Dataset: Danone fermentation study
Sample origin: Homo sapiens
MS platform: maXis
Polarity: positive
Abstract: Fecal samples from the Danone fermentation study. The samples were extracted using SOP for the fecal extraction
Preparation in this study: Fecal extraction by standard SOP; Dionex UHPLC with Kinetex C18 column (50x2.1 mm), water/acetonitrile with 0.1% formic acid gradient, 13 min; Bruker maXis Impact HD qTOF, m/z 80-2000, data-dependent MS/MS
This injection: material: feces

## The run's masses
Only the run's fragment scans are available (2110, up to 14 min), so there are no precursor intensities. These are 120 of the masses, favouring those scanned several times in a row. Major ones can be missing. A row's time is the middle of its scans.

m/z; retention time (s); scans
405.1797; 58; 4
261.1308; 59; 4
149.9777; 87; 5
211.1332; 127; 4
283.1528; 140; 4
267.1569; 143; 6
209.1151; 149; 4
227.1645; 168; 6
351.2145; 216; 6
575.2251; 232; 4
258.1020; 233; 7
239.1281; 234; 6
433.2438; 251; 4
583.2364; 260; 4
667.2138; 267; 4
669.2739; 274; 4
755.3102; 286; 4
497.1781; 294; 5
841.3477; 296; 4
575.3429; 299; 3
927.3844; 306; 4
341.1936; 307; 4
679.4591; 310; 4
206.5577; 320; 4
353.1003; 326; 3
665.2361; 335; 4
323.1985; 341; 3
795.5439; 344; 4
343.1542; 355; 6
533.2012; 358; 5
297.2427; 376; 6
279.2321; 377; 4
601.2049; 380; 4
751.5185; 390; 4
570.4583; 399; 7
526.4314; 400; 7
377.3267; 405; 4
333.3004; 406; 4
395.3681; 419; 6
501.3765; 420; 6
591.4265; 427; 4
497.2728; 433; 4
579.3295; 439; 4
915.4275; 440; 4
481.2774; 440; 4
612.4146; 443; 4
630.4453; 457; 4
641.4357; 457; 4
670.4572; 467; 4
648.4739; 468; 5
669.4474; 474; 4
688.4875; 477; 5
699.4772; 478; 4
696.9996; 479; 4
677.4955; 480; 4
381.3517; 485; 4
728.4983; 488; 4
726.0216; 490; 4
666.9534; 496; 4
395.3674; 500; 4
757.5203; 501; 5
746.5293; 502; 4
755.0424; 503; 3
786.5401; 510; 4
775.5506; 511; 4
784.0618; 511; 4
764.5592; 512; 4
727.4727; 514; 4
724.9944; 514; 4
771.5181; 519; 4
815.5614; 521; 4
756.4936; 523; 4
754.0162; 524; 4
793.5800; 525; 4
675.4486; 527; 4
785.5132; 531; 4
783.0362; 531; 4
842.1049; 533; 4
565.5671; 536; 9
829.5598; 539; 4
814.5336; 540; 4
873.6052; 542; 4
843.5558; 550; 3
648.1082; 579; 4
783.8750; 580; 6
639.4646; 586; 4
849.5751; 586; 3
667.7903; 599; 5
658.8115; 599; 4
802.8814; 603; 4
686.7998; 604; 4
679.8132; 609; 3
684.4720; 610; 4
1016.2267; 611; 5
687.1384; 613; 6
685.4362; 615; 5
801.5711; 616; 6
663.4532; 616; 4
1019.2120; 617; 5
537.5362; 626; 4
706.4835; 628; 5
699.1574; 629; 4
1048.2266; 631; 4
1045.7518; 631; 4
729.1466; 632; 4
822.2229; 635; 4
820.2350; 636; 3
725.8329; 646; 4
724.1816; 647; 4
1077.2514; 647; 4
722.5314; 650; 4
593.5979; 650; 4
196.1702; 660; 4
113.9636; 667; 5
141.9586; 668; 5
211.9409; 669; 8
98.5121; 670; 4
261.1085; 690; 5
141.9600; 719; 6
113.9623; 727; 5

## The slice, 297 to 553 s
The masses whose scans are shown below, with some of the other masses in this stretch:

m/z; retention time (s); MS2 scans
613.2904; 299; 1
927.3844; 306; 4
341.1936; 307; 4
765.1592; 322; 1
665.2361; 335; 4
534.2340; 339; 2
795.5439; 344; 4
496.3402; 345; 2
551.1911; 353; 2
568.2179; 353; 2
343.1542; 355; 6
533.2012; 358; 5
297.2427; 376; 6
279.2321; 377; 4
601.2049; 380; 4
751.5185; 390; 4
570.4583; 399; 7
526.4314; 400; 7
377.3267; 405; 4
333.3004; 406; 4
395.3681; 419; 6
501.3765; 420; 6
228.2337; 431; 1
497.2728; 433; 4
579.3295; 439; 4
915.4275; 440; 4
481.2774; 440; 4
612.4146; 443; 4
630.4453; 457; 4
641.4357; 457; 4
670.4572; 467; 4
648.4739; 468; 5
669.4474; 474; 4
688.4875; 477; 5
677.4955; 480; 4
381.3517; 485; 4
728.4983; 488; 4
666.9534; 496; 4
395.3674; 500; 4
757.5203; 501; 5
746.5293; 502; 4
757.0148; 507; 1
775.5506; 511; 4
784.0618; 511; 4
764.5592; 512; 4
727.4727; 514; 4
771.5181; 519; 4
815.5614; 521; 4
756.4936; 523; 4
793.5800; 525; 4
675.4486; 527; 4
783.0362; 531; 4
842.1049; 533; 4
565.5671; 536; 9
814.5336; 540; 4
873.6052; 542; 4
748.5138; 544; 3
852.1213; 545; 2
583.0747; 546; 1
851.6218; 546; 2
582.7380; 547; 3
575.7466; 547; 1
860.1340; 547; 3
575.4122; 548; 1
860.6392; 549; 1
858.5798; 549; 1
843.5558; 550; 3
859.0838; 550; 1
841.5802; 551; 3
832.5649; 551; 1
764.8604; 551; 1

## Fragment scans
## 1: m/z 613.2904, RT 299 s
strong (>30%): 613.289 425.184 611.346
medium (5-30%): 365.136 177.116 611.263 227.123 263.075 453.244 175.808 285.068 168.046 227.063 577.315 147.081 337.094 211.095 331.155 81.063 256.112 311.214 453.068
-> Losses from the precursor: HCl to 577.315.

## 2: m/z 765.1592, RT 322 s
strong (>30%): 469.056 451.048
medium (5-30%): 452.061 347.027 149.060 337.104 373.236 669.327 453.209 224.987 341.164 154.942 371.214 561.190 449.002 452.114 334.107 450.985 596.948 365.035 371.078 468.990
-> Ion formula probably C37H37N2O10S3+.
Chance of each structure for C37H36N2O10S3 [M+H]+: Fast green FCF, CCN(Cc1cccc(S(=O)(=O)O)c1)c1ccc(C(=C2C=CC(=[N+](CC)Cc3cccc(S(=O)(=O)O)c3)C=C2)c2ccc(O)cc2S(=O)(=O)[O-])cc1: 0.10; none of these: 0.90
Peaks: m/z 149.060 C9H9O2+; m/z 334.107 C20H16NO4+

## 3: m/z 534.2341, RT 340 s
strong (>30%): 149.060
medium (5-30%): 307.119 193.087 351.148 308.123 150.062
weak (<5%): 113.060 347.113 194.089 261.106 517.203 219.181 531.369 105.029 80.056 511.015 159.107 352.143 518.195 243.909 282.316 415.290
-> Ion C27H36NO10+, likely [M+NH4]+ of C27H32O10; structure open. Likely class: Benzene and substituted derivatives.
Chance of each structure for C27H32O10 [M+NH4]+: O=C(CCCC(=O)OCCOCCOC(=O)c1ccccc1)OCCOCCOC(=O)c1ccccc1 (in silico): 0.20; none of these: 0.80
Peaks: m/z 149.060 C9H9O2+; m/z 193.087 C14H11N+•; m/z 307.119 C16H19O6+

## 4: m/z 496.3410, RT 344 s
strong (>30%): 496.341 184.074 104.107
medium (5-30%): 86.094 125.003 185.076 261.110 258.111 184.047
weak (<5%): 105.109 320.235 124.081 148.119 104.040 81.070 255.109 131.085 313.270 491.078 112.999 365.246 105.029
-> lysophosphatidylcholine; LPC 16:0; C24H50NO7P; [M+H]+.
Peaks: m/z 81.070 C6H9+; m/z 104.107 C5H14NO+; m/z 112.999 CH6O4P+; m/z 131.085 C10H11+; m/z 184.074 C5H15NO4P+; m/z 261.110 C8H22O7P+; m/z 320.235 C16H35NO3P+; m/z 496.341 precursor

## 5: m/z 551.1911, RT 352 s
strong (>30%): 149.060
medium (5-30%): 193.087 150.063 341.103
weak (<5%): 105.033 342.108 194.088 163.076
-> Ion C30H31O10+, likely [M+H]+ of C30H30O10; structure open. Likely class: Benzene and substituted derivatives.
Chance of each structure for C30H30O10 [M+H]+: O=C(OCCOCCOC(=O)c1ccccc1C(=O)OCCOCCOC(=O)c1ccccc1)c1ccccc1 (in silico): 0.22; none of these: 0.78
Peaks: m/z 105.033 C7H5O+; m/z 149.060 C9H9O2+; m/z 193.087 C11H13O3+; m/z 341.103 C19H17O6+

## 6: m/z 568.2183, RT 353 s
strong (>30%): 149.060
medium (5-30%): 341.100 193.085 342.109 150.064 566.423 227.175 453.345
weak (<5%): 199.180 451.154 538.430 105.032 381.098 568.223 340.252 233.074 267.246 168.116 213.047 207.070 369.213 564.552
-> Elutes with scan 5, and together they fit one molecule, C30H30O10, as [M+H]+ there and [M+NH4]+ here. The ion is then C30H34NO10+.
Chance of each structure for C30H30O10 [M+NH4]+: O=C(OCCOCCOC(=O)c1ccccc1C(=O)OCCOCCOC(=O)c1ccccc1)c1ccccc1 (in silico): 0.15; O=C(OCCOCCOC(=O)c1ccc(C(=O)OCCOCCOC(=O)c2ccccc2)cc1)c1ccccc1 (in silico): 0.06; none of these: 0.79
Peaks: m/z 149.060 C9H9O2+; m/z 193.085 C11H13O3+; m/z 341.100 C19H17O6+; m/z 342.109 C19H18O6+•; m/z 381.098 C21H17O7+; m/z 451.154 C29H23O5+; m/z 568.223 precursor

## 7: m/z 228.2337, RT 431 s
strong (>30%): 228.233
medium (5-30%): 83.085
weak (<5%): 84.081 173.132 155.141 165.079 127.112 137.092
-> By mass alone: 127.112 C8H15O+, 84.081 C5H10N+.

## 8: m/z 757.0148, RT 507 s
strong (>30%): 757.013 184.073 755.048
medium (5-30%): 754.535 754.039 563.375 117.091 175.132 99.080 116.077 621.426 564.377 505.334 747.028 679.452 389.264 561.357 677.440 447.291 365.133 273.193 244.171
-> Unassigned.

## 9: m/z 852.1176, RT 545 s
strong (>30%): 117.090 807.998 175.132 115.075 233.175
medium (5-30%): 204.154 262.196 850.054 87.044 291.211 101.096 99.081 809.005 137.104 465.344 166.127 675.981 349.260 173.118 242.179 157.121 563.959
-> By mass alone: 115.075 C6H11O2+, 101.096 C6H13O+, 87.044 C4H7O2+.

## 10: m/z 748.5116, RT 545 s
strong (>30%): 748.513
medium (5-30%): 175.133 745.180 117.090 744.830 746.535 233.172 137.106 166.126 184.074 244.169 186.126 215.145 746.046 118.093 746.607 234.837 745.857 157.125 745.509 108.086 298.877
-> A weak lead: PS 33:1, C39H74NO10P, [M+H]+.

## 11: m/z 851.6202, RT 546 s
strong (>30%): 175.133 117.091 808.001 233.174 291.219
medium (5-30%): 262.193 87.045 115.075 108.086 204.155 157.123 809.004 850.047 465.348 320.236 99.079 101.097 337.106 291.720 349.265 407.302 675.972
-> By mass alone: 117.091 C6H13O2+, 87.045 C4H7O2+.

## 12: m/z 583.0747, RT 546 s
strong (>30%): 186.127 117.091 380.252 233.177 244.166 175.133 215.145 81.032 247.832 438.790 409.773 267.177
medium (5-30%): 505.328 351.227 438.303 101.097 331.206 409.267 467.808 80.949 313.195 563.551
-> By mass alone: 117.091 C6H13O2+, 101.097 C6H13O+.

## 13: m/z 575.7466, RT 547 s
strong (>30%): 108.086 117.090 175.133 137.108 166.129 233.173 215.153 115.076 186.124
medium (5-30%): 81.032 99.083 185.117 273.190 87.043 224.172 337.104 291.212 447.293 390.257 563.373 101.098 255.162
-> By mass alone: 137.108 C8H13N2+.

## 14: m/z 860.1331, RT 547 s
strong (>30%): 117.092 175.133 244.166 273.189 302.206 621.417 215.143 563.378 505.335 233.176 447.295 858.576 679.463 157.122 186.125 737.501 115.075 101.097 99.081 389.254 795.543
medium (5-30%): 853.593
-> By mass alone: 101.097 C6H13O+, 99.081 C6H11O+.

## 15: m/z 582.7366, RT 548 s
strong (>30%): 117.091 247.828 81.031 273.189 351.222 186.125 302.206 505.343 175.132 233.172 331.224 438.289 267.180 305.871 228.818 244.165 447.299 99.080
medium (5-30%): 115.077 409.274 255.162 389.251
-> By mass alone: 117.091 C6H13O2+.

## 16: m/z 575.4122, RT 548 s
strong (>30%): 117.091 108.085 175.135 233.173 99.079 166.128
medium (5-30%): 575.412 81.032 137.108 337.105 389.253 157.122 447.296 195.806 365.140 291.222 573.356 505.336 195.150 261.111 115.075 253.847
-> By mass alone: 137.108 C8H13N2+, 117.091 C6H13O2+.

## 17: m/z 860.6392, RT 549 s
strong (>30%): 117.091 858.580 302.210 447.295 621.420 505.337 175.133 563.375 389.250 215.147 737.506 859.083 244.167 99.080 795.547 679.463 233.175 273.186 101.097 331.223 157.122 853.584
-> By mass alone: 157.122 C9H17O2+, 101.097 C6H13O+.

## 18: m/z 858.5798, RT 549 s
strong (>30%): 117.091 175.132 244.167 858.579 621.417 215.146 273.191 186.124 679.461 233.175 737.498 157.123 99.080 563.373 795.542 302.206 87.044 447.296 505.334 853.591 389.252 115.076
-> By mass alone: 157.123 C9H17O2+, 117.091 C6H13O2+, 115.076 C6H11O2+, 87.044 C4H7O2+.

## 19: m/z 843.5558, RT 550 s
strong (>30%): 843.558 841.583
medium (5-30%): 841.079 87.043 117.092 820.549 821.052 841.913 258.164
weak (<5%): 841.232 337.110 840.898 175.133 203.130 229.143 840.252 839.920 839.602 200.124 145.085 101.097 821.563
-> By mass alone: 101.097 C6H13O+, 87.043 C4H7O2+.

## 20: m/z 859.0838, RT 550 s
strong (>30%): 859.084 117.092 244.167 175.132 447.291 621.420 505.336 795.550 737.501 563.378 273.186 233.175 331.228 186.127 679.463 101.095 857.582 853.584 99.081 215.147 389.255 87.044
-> By mass alone: 99.081 C6H11O+, 87.044 C4H7O2+.

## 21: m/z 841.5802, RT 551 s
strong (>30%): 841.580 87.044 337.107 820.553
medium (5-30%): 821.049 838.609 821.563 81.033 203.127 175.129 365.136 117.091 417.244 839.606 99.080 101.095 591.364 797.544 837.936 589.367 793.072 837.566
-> By mass alone: 117.091 C6H13O2+, 87.044 C4H7O2+.

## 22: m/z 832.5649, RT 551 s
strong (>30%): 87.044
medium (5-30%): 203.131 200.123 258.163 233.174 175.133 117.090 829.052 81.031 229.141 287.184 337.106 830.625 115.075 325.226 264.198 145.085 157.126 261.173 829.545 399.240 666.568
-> By mass alone: 87.044 C4H7O2+.

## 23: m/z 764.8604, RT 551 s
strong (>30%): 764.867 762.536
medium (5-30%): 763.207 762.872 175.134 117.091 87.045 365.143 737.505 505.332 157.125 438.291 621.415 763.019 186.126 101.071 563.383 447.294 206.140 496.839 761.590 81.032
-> By mass alone: 117.091 C6H13O2+, 101.071 C4H9N2O+, 87.045 C4H7O2+.

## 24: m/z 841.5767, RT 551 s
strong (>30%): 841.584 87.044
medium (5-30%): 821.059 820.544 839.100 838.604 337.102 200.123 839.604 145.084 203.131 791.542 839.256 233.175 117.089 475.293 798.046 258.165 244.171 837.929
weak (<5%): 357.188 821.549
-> By mass alone: 87.044 C4H7O2+.

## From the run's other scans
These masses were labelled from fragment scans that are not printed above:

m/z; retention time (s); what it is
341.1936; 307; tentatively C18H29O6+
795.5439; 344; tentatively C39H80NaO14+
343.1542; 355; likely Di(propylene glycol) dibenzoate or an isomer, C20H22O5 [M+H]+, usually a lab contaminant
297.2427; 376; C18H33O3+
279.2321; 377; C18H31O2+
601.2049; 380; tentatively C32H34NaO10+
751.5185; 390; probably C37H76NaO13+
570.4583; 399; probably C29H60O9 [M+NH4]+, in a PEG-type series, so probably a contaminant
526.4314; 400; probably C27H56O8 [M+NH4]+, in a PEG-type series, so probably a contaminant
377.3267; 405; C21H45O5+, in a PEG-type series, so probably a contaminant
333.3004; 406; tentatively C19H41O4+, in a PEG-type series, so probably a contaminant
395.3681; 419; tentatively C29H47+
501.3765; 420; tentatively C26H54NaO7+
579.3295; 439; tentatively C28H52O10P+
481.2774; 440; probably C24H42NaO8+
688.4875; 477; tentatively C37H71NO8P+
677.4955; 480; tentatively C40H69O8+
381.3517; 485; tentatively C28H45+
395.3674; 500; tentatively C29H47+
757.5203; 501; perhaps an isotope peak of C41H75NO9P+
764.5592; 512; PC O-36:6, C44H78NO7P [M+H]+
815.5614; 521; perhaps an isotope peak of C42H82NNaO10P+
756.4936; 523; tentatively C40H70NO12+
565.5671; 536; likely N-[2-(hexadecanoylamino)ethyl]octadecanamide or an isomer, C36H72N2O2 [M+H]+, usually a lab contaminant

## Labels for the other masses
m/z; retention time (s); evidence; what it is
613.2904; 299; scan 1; unassigned
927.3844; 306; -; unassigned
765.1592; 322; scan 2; tentatively C37H37N2O10S3+
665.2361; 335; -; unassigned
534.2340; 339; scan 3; probably C27H32O10 [M+NH4]+
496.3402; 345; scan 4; LPC 16:0, C24H50NO7P [M+H]+
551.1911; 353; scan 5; probably C30H30O10 [M+H]+
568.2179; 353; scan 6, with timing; probably [M+NH4]+ of the molecule that gives 551.1911 (C30H30O10)
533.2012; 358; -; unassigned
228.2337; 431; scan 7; unassigned
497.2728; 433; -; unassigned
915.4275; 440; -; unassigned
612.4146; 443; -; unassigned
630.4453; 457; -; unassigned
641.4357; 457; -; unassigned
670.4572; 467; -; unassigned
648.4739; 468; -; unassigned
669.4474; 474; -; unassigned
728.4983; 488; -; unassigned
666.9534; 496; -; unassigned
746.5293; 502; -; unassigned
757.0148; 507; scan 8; unassigned
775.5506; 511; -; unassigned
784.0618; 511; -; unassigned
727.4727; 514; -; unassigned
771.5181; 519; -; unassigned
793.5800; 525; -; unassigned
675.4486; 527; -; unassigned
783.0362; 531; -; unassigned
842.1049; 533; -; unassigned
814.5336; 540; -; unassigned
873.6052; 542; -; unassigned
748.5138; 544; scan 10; tentatively PS 33:1, C39H74NO10P [M+H]+
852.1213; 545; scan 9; unassigned
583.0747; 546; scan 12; unassigned
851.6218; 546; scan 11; unassigned
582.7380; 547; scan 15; unassigned
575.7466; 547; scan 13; unassigned
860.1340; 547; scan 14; unassigned
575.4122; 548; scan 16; unassigned
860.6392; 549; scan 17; unassigned
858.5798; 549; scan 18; unassigned
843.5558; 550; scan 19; unassigned
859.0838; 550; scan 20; unassigned
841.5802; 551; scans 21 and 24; unassigned
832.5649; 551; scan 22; unassigned
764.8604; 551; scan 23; unassigned

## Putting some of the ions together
- At 353 s, 2 masses probably come from one molecule, C30H30O10: 551.1911 [M+H]+ and 568.2179 [M+NH4]+.